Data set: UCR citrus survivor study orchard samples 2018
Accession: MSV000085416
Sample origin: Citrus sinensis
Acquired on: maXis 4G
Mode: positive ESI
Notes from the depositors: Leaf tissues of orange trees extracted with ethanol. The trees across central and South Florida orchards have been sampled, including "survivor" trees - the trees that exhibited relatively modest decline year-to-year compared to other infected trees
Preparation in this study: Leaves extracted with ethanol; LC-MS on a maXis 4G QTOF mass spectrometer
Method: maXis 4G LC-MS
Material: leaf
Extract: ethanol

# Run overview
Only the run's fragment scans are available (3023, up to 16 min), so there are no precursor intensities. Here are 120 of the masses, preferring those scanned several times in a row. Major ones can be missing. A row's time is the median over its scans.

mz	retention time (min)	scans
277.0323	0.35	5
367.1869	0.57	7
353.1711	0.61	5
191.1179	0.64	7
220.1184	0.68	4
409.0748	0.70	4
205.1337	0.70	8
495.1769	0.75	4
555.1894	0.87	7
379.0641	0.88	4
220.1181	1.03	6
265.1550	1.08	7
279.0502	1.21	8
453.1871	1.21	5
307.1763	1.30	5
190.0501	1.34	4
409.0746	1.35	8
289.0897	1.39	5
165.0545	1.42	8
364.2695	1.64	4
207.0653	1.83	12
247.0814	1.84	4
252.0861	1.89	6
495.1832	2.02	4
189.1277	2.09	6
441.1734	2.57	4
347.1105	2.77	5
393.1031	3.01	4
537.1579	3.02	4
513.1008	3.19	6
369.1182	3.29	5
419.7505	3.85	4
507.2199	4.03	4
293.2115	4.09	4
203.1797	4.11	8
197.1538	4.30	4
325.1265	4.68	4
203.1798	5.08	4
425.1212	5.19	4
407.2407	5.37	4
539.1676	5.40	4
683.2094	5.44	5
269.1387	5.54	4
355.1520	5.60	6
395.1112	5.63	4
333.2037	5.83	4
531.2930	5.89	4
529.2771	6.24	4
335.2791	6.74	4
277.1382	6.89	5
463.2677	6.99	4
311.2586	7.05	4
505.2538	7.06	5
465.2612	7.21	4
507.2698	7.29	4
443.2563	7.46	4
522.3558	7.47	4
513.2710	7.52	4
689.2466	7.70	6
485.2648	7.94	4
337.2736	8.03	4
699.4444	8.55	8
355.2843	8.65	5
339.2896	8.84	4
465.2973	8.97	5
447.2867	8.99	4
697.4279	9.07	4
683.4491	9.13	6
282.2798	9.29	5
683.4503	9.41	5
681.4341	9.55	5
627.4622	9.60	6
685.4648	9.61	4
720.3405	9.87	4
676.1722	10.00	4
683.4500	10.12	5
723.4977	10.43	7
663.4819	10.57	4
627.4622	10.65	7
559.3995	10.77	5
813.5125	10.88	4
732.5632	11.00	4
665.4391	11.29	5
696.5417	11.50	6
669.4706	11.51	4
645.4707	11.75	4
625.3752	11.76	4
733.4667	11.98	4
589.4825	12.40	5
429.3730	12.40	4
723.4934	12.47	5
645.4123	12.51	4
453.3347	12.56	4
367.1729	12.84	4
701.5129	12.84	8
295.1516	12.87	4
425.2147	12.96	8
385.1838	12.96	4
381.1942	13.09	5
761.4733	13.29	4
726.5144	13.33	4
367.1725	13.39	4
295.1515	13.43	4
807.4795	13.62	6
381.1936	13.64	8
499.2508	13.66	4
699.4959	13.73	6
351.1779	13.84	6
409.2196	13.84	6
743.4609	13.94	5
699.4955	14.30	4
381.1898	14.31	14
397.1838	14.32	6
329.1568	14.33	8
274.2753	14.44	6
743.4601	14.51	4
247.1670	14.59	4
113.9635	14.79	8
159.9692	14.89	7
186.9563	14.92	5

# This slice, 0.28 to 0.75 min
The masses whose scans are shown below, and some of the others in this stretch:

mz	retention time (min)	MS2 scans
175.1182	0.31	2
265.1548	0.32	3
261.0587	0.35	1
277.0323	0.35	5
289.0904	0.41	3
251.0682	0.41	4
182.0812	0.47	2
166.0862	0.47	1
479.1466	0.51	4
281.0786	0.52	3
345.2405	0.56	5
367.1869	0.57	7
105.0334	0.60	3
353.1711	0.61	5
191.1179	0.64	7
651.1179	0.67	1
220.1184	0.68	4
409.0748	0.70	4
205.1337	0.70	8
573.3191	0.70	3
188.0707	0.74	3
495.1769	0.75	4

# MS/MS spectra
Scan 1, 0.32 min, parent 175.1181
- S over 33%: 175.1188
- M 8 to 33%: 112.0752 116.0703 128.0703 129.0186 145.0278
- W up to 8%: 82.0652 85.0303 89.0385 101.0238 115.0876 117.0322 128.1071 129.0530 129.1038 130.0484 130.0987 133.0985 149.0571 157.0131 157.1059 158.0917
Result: Losses from the precursor: NH3 to 158.0917. Small ions: 158.0917 C6H12N3O2+, 128.0703 C6H10NO2+, 116.0703 C5H10NO2+. No confident formula. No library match.

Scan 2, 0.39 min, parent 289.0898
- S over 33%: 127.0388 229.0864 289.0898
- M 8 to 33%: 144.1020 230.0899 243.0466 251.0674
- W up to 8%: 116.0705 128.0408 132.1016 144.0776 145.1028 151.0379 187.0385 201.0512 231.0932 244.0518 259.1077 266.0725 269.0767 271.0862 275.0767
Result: The ion is C10H18NaO8+. This scan alone may not settle the call.

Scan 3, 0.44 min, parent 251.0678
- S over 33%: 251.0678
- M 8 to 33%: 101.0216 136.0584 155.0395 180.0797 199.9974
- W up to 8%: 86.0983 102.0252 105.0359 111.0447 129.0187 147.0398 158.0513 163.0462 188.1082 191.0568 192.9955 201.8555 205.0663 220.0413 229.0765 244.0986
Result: Small ions: 129.0187 C5H5O4+. No confident formula. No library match.

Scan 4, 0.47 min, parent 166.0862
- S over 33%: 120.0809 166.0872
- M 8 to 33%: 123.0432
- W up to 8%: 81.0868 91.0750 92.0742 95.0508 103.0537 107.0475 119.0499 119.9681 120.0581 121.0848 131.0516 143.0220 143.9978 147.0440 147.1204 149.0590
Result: Ion C9H12NO2+, likely [M+H]+ of C9H11NO2; structure open. This scan alone may not settle the call.
Structure candidates, most likely first:
- Cinnamic acid, O=C(O)C=Cc1ccccc1 as [M+NH4]+ 9%
- Phenylalanine, NC(Cc1ccccc1)C(=O)O as [M+H]+ 6%
- other 85%
Peaks:
- m/z 119.0499 C8H7O+
- m/z 120.0809 C8H10N+
- m/z 123.0432 C7H7O2+
- m/z 149.0590 C9H9O2+
- m/z 166.0872 precursor

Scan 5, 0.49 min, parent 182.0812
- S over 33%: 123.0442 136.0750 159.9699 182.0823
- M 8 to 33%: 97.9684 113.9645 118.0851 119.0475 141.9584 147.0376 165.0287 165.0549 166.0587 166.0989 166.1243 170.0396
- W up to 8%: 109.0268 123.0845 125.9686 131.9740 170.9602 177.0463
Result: Ion C9H12NO3+, likely [M+H]+ of C9H11NO3; structure open.
Structure candidates for C9H11NO3 [M+H]+, most likely first:
- o-Tyrosine, NC(Cc1ccccc1O)C(=O)O 26%
- Tyrosine, NC(Cc1ccc(O)cc1)C(=O)O 20%
- 3-Hydroxyphenylalanine, NC(Cc1cccc(O)c1)C(=O)O 4%
- other 50%
Peaks:
- m/z 123.0442 C7H7O2+
- m/z 136.0750 C8H10NO+
- m/z 165.0549 C9H9O3+
- m/z 182.0823 precursor

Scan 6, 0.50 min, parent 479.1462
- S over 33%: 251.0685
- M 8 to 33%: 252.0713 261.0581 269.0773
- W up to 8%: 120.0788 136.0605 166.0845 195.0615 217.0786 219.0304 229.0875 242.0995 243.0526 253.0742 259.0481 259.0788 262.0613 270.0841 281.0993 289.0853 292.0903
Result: The ion is C28H24NaO6+. This scan alone may not settle the call.
Peaks:
- m/z 251.0685 C14H12NaO3+
- m/z 269.0773 C14H14NaO4+

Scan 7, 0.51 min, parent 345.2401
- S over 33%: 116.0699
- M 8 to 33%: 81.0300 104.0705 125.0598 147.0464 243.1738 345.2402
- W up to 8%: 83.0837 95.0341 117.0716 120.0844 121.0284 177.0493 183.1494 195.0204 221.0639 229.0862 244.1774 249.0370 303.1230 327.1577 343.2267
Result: Tentative composition C20H34NaO3+. This scan alone may not settle the call. Much of the strong signal is not assigned to this ion.

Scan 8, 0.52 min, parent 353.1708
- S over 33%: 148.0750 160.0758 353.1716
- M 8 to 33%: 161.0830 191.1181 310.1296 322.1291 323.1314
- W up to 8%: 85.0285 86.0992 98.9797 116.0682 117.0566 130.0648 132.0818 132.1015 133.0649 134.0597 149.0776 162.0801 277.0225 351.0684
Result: Tentatively CNCCc1c[nH]c2ccc(OC3OC(CO)C(O)C(O)C3O)cc12 or a related isomer (C17H24N2O6, [M+H]+).
Peaks:
- m/z 85.0285 C4H5O2+
- m/z 132.1015 C6H14NO2+
- m/z 133.0649 C9H9O+
- m/z 148.0750 C9H10NO+
- m/z 160.0758 C10H10NO+
- m/z 161.0830 C10H11NO+•
- m/z 191.1181 C11H15N2O+
- m/z 310.1296 C15H20NO6+
- m/z 322.1291 C16H20NO6+
- m/z 353.1716 precursor

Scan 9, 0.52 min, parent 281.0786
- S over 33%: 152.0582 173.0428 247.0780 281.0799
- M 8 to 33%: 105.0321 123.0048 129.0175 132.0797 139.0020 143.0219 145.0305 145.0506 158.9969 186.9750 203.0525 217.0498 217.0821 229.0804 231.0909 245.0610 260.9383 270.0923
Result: Tentative composition C15H14NaO4+. Much of the strong signal is not assigned to this ion.

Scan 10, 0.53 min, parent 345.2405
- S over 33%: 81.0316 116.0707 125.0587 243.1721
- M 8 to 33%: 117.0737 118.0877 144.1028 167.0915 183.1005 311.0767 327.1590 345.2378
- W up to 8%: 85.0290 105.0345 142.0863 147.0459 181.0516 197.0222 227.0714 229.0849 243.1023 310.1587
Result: Tentative composition C20H34NaO3+. This scan alone may not settle the call.

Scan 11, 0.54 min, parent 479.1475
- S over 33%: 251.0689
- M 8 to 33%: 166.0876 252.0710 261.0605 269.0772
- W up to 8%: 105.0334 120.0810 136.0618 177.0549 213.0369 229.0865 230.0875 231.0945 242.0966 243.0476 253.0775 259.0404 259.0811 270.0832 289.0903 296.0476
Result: The ion is C28H24NaO6+. This scan alone may not settle the call.

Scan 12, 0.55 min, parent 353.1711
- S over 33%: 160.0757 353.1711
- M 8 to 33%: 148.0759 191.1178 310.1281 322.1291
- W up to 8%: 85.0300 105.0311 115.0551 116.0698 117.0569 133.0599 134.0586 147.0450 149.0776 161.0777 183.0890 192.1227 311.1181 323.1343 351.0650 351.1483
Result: Tentatively CNCCc1c[nH]c2ccc(OC3OC(CO)C(O)C(O)C3O)cc12 or a related isomer (C17H24N2O6, [M+H]+). Class: Organooxygen compounds.
Peaks:
- m/z 116.0698 C5H10NO2+
- m/z 148.0759 C9H10NO+
- m/z 160.0757 C10H10NO+
- m/z 191.1178 C11H15N2O+
- m/z 310.1281 C15H20NO6+
- m/z 322.1291 C16H20NO6+
- m/z 353.1711 precursor

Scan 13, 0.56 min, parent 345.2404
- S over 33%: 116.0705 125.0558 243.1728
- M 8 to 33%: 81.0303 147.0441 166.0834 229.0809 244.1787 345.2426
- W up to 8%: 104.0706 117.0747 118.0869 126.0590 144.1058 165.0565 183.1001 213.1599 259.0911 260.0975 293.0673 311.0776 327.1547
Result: Tentative composition C20H34NaO3+. This scan alone may not settle the call. Much of the strong signal is not assigned to this ion.

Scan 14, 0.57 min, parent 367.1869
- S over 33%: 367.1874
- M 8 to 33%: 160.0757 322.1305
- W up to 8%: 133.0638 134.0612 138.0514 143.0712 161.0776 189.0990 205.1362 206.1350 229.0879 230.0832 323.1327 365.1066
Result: Ion C18H27N2O6+, likely [M+H]+ of C18H26N2O6; structure open. This scan alone may not settle the call.
Structure candidates for C18H26N2O6 [M+H]+, most likely first:
- CN(C)CCc1c[nH]c2ccc(OC3OC(CO)C(O)C(O)C3O)cc12 40%
- CN(C)CCc1c[nH]c2cc(OC3OC(CO)C(O)C(O)C3O)ccc12 15%
- CN(C)CCc1c[nH]c2cccc(OC3(CO)OC(CO)C(O)C3O)c12 4%
- other 41%
Peaks:
- m/z 160.0757 C10H10NO+
- m/z 367.1874 precursor

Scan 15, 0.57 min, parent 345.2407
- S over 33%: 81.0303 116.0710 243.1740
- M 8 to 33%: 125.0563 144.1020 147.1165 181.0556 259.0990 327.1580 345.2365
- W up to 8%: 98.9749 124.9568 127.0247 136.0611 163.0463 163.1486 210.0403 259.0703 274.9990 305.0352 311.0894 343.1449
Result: Tentative composition C20H34NaO3+. This scan alone may not settle the call.

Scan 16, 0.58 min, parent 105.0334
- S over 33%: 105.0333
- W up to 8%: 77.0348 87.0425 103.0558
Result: The ion is C7H5O+. This scan alone may not settle the call.

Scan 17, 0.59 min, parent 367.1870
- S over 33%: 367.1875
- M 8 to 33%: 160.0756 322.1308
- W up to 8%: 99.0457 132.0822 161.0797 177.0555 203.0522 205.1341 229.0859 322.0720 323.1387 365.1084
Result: Ion C18H27N2O6+, likely [M+H]+ of C18H26N2O6; structure open. This scan alone may not settle the call.
Structure candidates for C18H26N2O6 [M+H]+, most likely first:
- CN(C)CCc1c[nH]c2ccc(OC3OC(CO)C(O)C(O)C3O)cc12 40%
- CN(C)CCc1c[nH]c2cc(OC3OC(CO)C(O)C(O)C3O)ccc12 15%
- CN(C)CCc1c[nH]c2cccc(OC3(CO)OC(CO)C(O)C3O)c12 4%
- other 41%
Peaks:
- m/z 160.0756 C10H10NO+
- m/z 205.1341 C12H17N2O+
- m/z 367.1875 precursor

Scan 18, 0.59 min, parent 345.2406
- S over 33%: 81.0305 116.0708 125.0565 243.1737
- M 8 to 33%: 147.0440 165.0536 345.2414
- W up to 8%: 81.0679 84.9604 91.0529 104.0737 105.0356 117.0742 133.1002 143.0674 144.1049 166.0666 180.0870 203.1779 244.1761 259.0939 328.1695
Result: Tentative composition C20H34NaO3+. This scan alone may not settle the call.
Peaks:
- m/z 81.0305 C3H6NaO+
- m/z 125.0565 C5H10NaO2+
- m/z 133.1002 C10H13+
- m/z 143.0674 C5H12NaO3+
- m/z 243.1737 C17H23O+
- m/z 345.2414 precursor

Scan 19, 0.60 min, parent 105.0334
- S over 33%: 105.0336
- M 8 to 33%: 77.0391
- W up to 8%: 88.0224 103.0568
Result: Ion C7H5O+, likely [M+H]+ of C7H4O; structure open.
Peaks:
- m/z 77.0391 C6H5+
- m/z 105.0336 precursor

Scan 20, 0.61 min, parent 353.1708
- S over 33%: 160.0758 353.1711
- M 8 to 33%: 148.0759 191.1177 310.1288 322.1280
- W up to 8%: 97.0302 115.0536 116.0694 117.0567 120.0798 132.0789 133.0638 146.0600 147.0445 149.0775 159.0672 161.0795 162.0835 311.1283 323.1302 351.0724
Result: Tentatively CNCCc1c[nH]c2ccc(OC3OC(CO)C(O)C(O)C3O)cc12 or a related isomer (C17H24N2O6, [M+H]+). Class: Organooxygen compounds.
Peaks:
- m/z 148.0759 C9H10NO+
- m/z 160.0758 C10H10NO+
- m/z 191.1177 C11H15N2O+
- m/z 310.1288 C15H20NO6+
- m/z 322.1280 C16H20NO6+
- m/z 353.1711 precursor

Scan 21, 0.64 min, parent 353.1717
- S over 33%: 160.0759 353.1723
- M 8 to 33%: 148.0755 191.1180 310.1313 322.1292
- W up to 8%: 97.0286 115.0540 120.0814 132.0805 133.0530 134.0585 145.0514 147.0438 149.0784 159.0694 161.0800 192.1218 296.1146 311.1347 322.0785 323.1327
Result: Tentatively CNCCc1c[nH]c2ccc(OC3OC(CO)C(O)C(O)C3O)cc12 or a related isomer (C17H24N2O6, [M+H]+). Class: Organooxygen compounds.
Peaks:
- m/z 148.0755 C9H10NO+
- m/z 160.0759 C10H10NO+
- m/z 191.1180 C11H15N2O+
- m/z 322.1292 C16H20NO6+
- m/z 353.1723 precursor

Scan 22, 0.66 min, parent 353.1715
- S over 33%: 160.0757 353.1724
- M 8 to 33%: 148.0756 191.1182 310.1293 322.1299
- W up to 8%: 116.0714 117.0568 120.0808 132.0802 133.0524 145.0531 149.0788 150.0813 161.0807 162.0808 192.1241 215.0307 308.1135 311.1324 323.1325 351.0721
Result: Tentatively CNCCc1c[nH]c2ccc(OC3OC(CO)C(O)C(O)C3O)cc12 or a related isomer (C17H24N2O6, [M+H]+). Class: Organooxygen compounds.
Peaks:
- m/z 148.0756 C9H10NO+
- m/z 160.0757 C10H10NO+
- m/z 191.1182 C11H15N2O+
- m/z 310.1293 C15H20NO6+
- m/z 353.1724 precursor

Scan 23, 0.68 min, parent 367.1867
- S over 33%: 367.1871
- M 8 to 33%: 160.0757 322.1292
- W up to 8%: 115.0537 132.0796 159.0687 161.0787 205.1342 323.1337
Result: Tentatively CN(C)CCc1c[nH]c2ccc(OC3OC(CO)C(O)C(O)C3O)cc12 or a related isomer (C18H26N2O6, [M+H]+).
Peaks:
- m/z 160.0757 C10H10NO+
- m/z 205.1342 C12H17N2O+
- m/z 322.1292 C16H20NO6+
- m/z 367.1871 precursor

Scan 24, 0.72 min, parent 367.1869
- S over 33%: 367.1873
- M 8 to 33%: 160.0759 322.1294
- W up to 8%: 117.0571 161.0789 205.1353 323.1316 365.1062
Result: Tentatively CN(C)CCc1c[nH]c2ccc(OC3OC(CO)C(O)C(O)C3O)cc12 or a related isomer (C18H26N2O6, [M+H]+).
Peaks:
- m/z 160.0759 C10H10NO+
- m/z 322.1294 C16H20NO6+
- m/z 367.1873 precursor

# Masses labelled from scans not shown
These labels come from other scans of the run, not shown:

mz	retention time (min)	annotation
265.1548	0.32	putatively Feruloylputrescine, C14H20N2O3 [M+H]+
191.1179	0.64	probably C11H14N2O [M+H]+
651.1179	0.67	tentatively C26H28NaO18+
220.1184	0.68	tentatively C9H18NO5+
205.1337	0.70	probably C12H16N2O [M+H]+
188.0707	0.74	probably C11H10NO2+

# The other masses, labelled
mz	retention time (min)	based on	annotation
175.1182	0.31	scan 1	no label
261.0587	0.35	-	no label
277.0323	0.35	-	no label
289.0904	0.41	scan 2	probably C10H18NaO8+
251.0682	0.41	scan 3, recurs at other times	no label (perhaps background, or a peak's tail)
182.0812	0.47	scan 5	probably C9H11NO3 [M+H]+
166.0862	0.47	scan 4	probably C9H11NO2 [M+H]+
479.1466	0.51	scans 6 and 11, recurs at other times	probably C28H24NaO6+ (perhaps background, or a peak's tail)
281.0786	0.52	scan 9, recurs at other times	tentatively C15H14NaO4+ (the spectrum may be mixed) (perhaps background, or a peak's tail)
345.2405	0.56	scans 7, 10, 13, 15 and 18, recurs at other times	tentatively C20H34NaO3+ (the spectrum may be mixed) (perhaps background, or a peak's tail)
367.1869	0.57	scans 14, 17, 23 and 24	tentatively CN(C)CCc1c[nH]c2ccc(OC3OC(CO)C(O)C(O)C3O)cc12 or an isomer, C18H26N2O6 [M+H]+
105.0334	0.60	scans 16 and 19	probably C7H4O [M+H]+
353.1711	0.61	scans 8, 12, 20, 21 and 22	tentatively CNCCc1c[nH]c2ccc(OC3OC(CO)C(O)C(O)C3O)cc12 or an isomer, C17H24N2O6 [M+H]+
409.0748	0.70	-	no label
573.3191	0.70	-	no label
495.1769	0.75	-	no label